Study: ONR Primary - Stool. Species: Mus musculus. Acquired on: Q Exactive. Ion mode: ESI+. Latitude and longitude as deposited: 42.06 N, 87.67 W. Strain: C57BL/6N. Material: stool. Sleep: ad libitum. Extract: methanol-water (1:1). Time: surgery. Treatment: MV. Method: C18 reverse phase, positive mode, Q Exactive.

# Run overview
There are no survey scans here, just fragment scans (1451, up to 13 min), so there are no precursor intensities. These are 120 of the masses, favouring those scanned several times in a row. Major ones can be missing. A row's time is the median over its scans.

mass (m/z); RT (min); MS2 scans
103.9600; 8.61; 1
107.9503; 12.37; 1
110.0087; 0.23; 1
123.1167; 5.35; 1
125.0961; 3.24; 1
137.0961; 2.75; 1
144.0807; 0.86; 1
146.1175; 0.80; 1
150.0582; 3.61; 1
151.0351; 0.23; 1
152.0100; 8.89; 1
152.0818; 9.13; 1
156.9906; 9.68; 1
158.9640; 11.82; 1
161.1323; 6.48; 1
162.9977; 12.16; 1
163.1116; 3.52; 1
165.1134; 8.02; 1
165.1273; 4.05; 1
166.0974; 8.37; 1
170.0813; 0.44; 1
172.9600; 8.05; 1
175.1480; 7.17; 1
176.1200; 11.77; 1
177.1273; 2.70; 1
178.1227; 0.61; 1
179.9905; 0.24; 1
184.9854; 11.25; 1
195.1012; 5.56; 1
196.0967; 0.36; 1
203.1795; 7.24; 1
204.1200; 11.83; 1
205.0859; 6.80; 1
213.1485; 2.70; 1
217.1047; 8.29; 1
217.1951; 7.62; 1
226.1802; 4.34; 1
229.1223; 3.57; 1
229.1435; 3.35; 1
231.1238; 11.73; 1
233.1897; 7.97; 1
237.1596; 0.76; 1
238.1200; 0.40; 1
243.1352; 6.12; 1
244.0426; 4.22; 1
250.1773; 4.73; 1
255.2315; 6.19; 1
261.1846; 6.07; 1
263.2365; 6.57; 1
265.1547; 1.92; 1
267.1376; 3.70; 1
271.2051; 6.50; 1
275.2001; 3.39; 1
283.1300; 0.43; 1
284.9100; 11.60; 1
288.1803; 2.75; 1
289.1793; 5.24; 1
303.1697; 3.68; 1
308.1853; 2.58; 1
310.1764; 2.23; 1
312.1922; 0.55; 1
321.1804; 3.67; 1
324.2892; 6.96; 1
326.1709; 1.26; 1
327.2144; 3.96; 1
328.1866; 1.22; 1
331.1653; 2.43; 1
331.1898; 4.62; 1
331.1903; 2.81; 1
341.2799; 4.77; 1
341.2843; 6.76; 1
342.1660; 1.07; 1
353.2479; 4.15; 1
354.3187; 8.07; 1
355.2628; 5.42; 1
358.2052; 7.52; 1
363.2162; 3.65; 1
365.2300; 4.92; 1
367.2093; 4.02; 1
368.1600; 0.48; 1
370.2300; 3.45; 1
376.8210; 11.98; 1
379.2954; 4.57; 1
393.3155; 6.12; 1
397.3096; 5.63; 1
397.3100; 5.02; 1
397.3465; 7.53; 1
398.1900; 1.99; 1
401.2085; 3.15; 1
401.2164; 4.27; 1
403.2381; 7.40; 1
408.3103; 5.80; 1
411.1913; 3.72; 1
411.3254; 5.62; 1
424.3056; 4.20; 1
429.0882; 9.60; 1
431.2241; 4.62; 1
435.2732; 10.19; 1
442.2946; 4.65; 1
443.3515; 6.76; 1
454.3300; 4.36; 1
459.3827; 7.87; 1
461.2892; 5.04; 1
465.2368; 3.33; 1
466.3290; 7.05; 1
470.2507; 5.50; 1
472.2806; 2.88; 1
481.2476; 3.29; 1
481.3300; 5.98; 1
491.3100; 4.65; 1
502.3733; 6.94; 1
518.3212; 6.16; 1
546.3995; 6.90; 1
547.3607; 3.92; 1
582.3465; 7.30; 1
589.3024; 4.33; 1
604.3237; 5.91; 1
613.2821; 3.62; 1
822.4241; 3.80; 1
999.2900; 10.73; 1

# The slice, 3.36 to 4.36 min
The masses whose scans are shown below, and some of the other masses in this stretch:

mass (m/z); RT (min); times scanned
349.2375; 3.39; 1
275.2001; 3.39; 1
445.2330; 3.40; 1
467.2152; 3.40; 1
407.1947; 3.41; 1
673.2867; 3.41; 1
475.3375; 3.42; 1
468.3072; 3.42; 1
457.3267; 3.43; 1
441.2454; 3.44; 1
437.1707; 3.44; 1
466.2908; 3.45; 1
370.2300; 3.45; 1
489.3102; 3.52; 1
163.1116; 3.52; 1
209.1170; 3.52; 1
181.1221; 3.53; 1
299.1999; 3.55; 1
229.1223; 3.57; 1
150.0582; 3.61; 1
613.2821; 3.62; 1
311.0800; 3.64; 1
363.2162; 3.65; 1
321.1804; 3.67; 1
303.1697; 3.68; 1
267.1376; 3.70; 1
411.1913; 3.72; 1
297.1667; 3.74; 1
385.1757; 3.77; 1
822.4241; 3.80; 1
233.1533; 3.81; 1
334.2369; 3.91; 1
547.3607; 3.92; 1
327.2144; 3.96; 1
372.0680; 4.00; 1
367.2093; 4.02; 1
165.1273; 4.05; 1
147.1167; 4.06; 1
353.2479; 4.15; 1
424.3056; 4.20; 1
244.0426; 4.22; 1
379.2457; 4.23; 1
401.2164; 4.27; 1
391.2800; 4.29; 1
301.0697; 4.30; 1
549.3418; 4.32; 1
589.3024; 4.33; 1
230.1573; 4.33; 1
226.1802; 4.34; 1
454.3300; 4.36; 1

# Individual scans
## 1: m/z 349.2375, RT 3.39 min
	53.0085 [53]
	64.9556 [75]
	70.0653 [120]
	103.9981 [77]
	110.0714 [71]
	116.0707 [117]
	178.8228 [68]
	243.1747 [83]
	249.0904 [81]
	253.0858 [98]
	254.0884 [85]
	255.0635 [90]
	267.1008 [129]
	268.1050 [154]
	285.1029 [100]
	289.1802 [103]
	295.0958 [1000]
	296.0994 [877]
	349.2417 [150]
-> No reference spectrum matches. No formula scored well. Small ions: 116.0707 C5H10NO2+, 110.0714 C5H8N3+, 70.0653 C4H8N+.

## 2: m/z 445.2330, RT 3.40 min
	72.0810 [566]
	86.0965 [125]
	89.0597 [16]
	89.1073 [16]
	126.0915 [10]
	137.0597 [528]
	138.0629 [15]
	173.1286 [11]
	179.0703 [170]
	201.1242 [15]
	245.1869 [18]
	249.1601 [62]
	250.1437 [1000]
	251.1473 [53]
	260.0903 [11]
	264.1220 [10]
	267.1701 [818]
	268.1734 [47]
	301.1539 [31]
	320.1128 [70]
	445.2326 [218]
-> [M+H]+ of C24H32N2O6; best candidate, uncertain: JBIR-94, COc1cc(CCC(=O)NCCCCNC(=O)CCc2ccc(O)c(OC)c2)ccc1O. Estimated probability 0.70. Class: Phenols.
Annotated peaks:
  445.2326 C24H33N2O6+ (precursor)
  320.1128 C16H18NO6+
  267.1701 C14H23N2O3+
  250.1437 C14H20NO3+
  249.1601 C14H21N2O2+
  179.0703 C10H11O3+
  137.0597 C8H9O2+
  86.0965 C5H12N+
  72.0810 C4H10N+
Candidates for C24H32N2O6 [M+H]+, with the chance of each:
  JBIR-94, COc1cc(CCC(=O)NCCCCNC(=O)CCc2ccc(O)c(OC)c2)ccc1O (0.70)
  something else (0.30)

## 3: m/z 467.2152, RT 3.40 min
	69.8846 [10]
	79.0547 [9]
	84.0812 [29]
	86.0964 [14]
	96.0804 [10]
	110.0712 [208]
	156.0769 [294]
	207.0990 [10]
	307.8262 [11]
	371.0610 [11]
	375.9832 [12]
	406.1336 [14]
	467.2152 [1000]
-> Appears at about the same time as scan 2, and the two masses fit one molecule, C24H32N2O6, as [M+H]+ there and [M+Na]+ here. That would make the ion C24H32N2NaO6+.

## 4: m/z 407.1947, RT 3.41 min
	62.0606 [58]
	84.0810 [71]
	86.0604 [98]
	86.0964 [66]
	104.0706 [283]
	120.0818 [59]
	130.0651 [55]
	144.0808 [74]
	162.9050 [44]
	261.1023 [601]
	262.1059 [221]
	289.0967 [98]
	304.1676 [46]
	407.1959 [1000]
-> C22H28N2NaO4+; most likely C22H28N2O4 as [M+Na]+. No structure assigned. Another ion of the same compound would help confirm this. Estimated probability 0.80.
Annotated peaks:
  407.1959 C22H28N2NaO4+ (precursor)
  304.1676 C19H23NNaO+
  144.0808 C10H10N+
  130.0651 C9H8N+
  104.0706 C4H10NO2+
  86.0964 C5H12N+
  86.0604 C4H8NO+
  84.0810 C5H10N+
  62.0606 C2H8NO+

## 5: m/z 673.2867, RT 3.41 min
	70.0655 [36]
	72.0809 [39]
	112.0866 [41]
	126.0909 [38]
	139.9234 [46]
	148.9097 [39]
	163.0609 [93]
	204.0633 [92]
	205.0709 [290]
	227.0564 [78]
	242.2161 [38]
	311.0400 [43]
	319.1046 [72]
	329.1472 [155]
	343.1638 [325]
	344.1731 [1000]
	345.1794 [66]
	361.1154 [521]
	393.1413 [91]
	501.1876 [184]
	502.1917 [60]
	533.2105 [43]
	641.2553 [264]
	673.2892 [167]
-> Ion formula probably C34H42N4NaO9+. This scan alone may not settle the call. Estimated probability 0.73.
Annotated peaks:
  673.2892 C34H42N4NaO9+ (precursor)
  641.2553 C33H38N4NaO8+ (CH4O lost)
  344.1731 C20H23N3NaO+
  329.1472 C16H22N2NaO4+
  227.0564 C11H7N4O2+
  205.0709 C8H13O6+
  204.0633 C9H11NNaO3+
  112.0866 C5H10N3+

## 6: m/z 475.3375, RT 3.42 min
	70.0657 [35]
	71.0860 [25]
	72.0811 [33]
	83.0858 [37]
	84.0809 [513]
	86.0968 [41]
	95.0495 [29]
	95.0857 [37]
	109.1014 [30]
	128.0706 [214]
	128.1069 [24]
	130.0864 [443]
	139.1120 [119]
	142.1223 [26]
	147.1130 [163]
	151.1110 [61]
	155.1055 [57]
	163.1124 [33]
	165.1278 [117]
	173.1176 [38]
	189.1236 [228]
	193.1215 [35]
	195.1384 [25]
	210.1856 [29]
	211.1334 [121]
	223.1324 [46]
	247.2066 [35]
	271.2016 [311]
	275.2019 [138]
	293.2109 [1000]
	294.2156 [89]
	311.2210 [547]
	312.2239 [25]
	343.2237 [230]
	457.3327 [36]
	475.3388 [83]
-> Ion formula probably C24H47N2O7+. Estimated probability 0.59.
Annotated peaks:
  475.3388 C24H47N2O7+ (precursor)
  343.2237 C17H31N2O5+
  311.2210 C18H31O4+
  271.2016 C14H27N2O3+
  223.1324 C13H19O3+
  211.1334 C12H19O3+
  189.1236 C8H17N2O3+
  165.1278 C11H17O+
  151.1110 C10H15O+
  147.1130 C6H15N2O2+
  139.1120 C9H15O+
  130.0864 C6H12NO2+
  128.0706 C6H10NO2+
  86.0968 C5H12N+
  84.0809 C5H10N+

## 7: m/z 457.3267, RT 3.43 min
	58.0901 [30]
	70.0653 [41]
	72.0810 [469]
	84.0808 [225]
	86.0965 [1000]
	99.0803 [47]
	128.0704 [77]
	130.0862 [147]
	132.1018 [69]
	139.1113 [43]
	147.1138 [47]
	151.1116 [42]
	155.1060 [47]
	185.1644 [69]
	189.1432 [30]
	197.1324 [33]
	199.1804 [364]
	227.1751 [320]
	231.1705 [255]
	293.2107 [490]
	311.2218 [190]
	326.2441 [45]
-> The ion is C24H45N2O6+. This scan alone may not settle the call. Estimated probability 0.93.
Annotated peaks:
  311.2218 C18H31O4+
  293.2107 C18H29O3+
  231.1705 C11H23N2O3+
  227.1751 C12H23N2O2+
  199.1804 C11H23N2O+
  185.1644 C10H21N2O+
  155.1060 C9H15O2+
  151.1116 C10H15O+
  139.1113 C9H15O+
  132.1018 C6H14NO2+
  130.0862 C6H12NO2+
  128.0704 C6H10NO2+
  99.0803 C6H11O+
  86.0965 C5H12N+
  84.0808 C5H10N+
  72.0810 C4H10N+
  70.0653 C4H8N+

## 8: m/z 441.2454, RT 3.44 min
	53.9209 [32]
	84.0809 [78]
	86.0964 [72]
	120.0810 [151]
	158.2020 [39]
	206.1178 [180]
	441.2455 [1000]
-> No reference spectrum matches. No formula scored well. Small ions: 120.0810 C8H10N+, 86.0964 C5H12N+, 84.0809 C5H10N+. Commonly read as 120.0810 (phenylalanine immonium), 86.0964 (leucine or isoleucine immonium), 84.0809 (lysine or pipecolate immonium), though other structures fit.

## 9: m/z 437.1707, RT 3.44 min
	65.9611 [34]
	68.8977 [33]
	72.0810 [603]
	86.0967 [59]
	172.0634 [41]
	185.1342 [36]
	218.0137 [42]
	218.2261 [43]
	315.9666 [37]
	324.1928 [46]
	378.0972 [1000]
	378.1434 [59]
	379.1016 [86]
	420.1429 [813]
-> Ion formula probably C24H25N2O6+. Estimated probability 0.82.
Annotated peaks:
  420.1429 C24H22NO6+ (NH3 lost)
  378.0972 C21H16NO6+ (C3H9N lost)
  86.0967 C5H12N+
  72.0810 C4H10N+

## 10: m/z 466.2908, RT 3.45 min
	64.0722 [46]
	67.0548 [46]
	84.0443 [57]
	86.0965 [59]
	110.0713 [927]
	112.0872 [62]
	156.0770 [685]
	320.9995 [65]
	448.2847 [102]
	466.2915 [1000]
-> C24H40N3O6+; most likely C24H39N3O6 as [M+H]+. No structure assigned. Estimated probability 0.78.
Annotated peaks:
  466.2915 C24H40N3O6+ (precursor)
  156.0770 C6H10N3O2+
  112.0872 C5H10N3+
  110.0713 C5H8N3+
  86.0965 C5H12N+
  84.0443 C4H6NO+
  67.0548 C5H7+

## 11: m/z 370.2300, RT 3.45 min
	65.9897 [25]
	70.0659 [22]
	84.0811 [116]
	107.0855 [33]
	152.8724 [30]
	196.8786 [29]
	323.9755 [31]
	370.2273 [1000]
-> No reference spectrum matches. No formula scored well. Small ions: 107.0855 C8H11+, 84.0811 C5H10N+. Commonly read as 84.0811 (lysine or pipecolate immonium), though other structures fit.

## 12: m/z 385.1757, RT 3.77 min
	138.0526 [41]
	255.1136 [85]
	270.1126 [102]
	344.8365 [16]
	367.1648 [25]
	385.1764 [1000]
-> C21H25N2O5+; most likely C21H24N2O5 as [M+H]+. No structure assigned. Estimated probability 0.73.
Annotated peaks:
  385.1764 C21H25N2O5+ (precursor)
  367.1648 C21H23N2O4+ (H2O lost)
  270.1126 C16H16NO3+
  255.1136 C15H15N2O2+

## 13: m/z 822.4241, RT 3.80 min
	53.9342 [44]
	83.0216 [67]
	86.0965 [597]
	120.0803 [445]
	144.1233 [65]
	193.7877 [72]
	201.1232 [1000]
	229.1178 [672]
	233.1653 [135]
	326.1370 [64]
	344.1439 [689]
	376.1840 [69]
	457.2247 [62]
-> C38H60N7O13+; most likely C38H59N7O13 as [M+H]+. No structure assigned. Estimated probability 0.93.
Annotated peaks:
  457.2247 C15H33N6O10+
  233.1653 C14H21N2O+
  229.1178 C10H17N2O4+
  201.1232 C9H17N2O3+
  144.1233 C5H14N5+
  120.0803 C8H10N+
  86.0965 C5H12N+

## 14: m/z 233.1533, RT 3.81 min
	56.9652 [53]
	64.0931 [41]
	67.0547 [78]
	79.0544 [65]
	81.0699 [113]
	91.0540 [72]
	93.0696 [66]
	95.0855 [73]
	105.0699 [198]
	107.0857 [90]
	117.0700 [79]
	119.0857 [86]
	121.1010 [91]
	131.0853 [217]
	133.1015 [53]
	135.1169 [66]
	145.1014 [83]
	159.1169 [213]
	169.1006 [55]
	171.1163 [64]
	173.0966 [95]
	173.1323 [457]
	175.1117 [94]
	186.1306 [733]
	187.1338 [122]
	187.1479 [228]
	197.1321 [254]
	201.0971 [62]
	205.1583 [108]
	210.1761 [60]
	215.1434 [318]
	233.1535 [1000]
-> The ion is C15H21O2+. Estimated probability 1.00.
Annotated peaks:
  233.1535 C15H21O2+ (precursor)
  215.1434 C15H19O+ (H2O lost)
  205.1583 C14H21O+ (CO lost)
  197.1321 C15H17+ (2 H2O lost)
  187.1479 C14H19+ (CH2O2 lost)
  175.1117 C12H15O+ (C3H6O lost)
  173.1323 C13H17+ (C2H4O2 lost)
  173.0966 C12H13O+ (C3H8O lost)
  171.1163 C13H15+ (C2H6O2 lost)
  169.1006 C13H13+
  159.1169 C12H15+ (C3H6O2 lost)
  145.1014 C11H13+ (C4H8O2 lost)
  135.1169 C10H15+ (C5H6O2 lost)
  133.1015 C10H13+
  131.0853 C10H11+
  121.1010 C9H13+
  119.0857 C9H11+
  117.0700 C9H9+
  107.0857 C8H11+
  105.0699 C8H9+
  95.0855 C7H11+
  93.0696 C7H9+
  91.0540 C7H7+
  81.0699 C6H9+
  79.0544 C6H7+
  67.0547 C5H7+

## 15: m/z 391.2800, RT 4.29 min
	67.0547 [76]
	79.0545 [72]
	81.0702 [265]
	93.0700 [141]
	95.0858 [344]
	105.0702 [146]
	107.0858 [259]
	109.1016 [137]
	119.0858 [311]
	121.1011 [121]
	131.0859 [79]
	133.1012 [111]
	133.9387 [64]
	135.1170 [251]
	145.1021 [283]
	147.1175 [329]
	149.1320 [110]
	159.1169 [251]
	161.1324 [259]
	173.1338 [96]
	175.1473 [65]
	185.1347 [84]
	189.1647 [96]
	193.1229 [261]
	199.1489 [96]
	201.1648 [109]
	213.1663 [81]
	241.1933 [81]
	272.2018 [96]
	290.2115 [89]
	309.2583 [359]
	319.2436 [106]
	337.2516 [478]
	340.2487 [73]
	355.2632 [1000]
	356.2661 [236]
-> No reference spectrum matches. No formula scored well. Small ions: 161.1324 C12H17+, 159.1169 C12H15+, 149.1320 C11H17+, 147.1175 C11H15+, 135.1170 C10H15+, 133.1012 C10H13+, 131.0859 C10H11+, 121.1011 C9H13+, 119.0858 C9H11+, 109.1016 C8H13+, 107.0858 C8H11+, 105.0702 C8H9+, 95.0858 C7H11+, 93.0700 C7H9+, 81.0702 C6H9+, 79.0545 C6H7+, 67.0547 C5H7+.

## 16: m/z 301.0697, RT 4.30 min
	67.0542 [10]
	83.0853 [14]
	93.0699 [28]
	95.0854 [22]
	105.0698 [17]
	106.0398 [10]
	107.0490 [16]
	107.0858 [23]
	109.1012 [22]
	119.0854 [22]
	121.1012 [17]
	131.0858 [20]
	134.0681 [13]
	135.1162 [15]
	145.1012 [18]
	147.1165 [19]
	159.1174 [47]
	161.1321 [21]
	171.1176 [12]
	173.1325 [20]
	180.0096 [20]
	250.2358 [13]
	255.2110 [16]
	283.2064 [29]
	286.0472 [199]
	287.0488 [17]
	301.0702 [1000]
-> Ion formula probably C16H13O6+.

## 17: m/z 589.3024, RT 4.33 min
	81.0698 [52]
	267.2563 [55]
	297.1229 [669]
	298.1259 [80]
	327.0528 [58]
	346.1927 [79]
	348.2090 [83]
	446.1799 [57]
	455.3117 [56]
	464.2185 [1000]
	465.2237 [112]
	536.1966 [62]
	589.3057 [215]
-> C33H41N4O6+; most likely C33H40N4O6 as [M+H]+. No structure assigned. Estimated probability 0.93.
Annotated peaks:
  589.3057 C33H41N4O6+ (precursor)
  464.2185 C26H30N3O5+
  297.1229 C17H17N2O3+
  81.0698 C6H9+

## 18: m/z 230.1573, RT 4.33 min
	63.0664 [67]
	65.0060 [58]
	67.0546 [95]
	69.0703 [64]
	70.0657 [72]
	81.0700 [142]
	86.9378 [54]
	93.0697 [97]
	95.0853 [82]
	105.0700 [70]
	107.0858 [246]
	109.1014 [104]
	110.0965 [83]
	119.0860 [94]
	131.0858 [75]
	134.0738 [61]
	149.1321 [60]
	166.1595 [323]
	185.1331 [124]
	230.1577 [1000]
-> C12H24NOS+; most likely C12H23NOS as [M+H]+. No structure assigned. Estimated probability 0.72.
Annotated peaks:
  230.1577 C12H24NOS+ (precursor)
  166.1595 C11H20N+ (CH4OS lost)
  149.1321 C11H17+
  119.0860 C9H11+
  110.0965 C7H12N+
  109.1014 C8H13+
  107.0858 C8H11+
  105.0700 C8H9+
  95.0853 C7H11+
  93.0697 C7H9+
  81.0700 C6H9+
  70.0657 C4H8N+
  69.0703 C5H9+
  67.0546 C5H7+
  65.0060 CH5OS+

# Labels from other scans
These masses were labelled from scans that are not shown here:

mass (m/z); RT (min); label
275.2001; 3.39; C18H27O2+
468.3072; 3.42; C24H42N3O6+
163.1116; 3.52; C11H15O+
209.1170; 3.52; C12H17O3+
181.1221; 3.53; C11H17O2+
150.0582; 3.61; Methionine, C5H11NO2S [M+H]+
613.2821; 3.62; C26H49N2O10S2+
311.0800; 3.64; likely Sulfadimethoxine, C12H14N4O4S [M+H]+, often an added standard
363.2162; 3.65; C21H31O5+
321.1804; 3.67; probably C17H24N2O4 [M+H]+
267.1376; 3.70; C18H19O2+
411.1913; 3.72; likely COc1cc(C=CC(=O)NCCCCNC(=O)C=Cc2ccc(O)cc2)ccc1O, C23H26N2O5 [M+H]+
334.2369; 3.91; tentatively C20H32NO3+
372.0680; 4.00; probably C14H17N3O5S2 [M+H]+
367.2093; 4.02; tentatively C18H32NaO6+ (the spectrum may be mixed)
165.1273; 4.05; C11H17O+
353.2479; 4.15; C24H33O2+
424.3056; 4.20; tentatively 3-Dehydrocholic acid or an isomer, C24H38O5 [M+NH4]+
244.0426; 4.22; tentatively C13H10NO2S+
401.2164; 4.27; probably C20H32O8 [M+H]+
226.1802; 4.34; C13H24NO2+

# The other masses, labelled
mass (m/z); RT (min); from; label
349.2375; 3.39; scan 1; no label
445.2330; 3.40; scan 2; tentatively JBIR-94, C24H32N2O6 [M+H]+
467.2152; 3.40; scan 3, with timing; probably [M+Na]+ of the molecule that gives 445.2330 (tentatively JBIR-94)
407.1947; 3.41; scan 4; probably C22H28N2O4 [M+Na]+
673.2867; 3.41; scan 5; tentatively C34H42N4NaO9+
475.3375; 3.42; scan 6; tentatively C24H47N2O7+
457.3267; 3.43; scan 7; probably C24H45N2O6+
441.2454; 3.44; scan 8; no label
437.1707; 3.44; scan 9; tentatively C24H25N2O6+
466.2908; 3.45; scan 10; probably C24H39N3O6 [M+H]+
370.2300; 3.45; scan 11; no label
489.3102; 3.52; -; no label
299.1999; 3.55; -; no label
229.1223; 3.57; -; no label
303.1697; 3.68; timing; probably [M+H-H2O]+ of the molecule that gives 321.1804 (C17H24N2O4)
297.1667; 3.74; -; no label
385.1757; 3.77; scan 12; probably C21H24N2O5 [M+H]+
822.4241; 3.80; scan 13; probably C38H59N7O13 [M+H]+
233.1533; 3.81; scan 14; C15H21O2+
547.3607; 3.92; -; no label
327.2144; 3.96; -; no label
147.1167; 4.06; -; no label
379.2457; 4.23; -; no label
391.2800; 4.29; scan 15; no label
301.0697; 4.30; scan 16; tentatively C16H13O6+
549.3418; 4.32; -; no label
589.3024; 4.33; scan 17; probably C33H40N4O6 [M+H]+
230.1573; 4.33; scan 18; probably C12H23NOS [M+H]+
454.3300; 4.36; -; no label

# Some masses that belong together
- At 3.40 min, 2 masses probably come from one molecule, tentatively JBIR-94 (C24H32N2O6): 445.2330 [M+H]+ and 467.2152 [M+Na]+.
- At 3.67 min, 2 masses probably come from one molecule, C17H24N2O4: 321.1804 [M+H]+ and 303.1697 [M+H-H2O]+.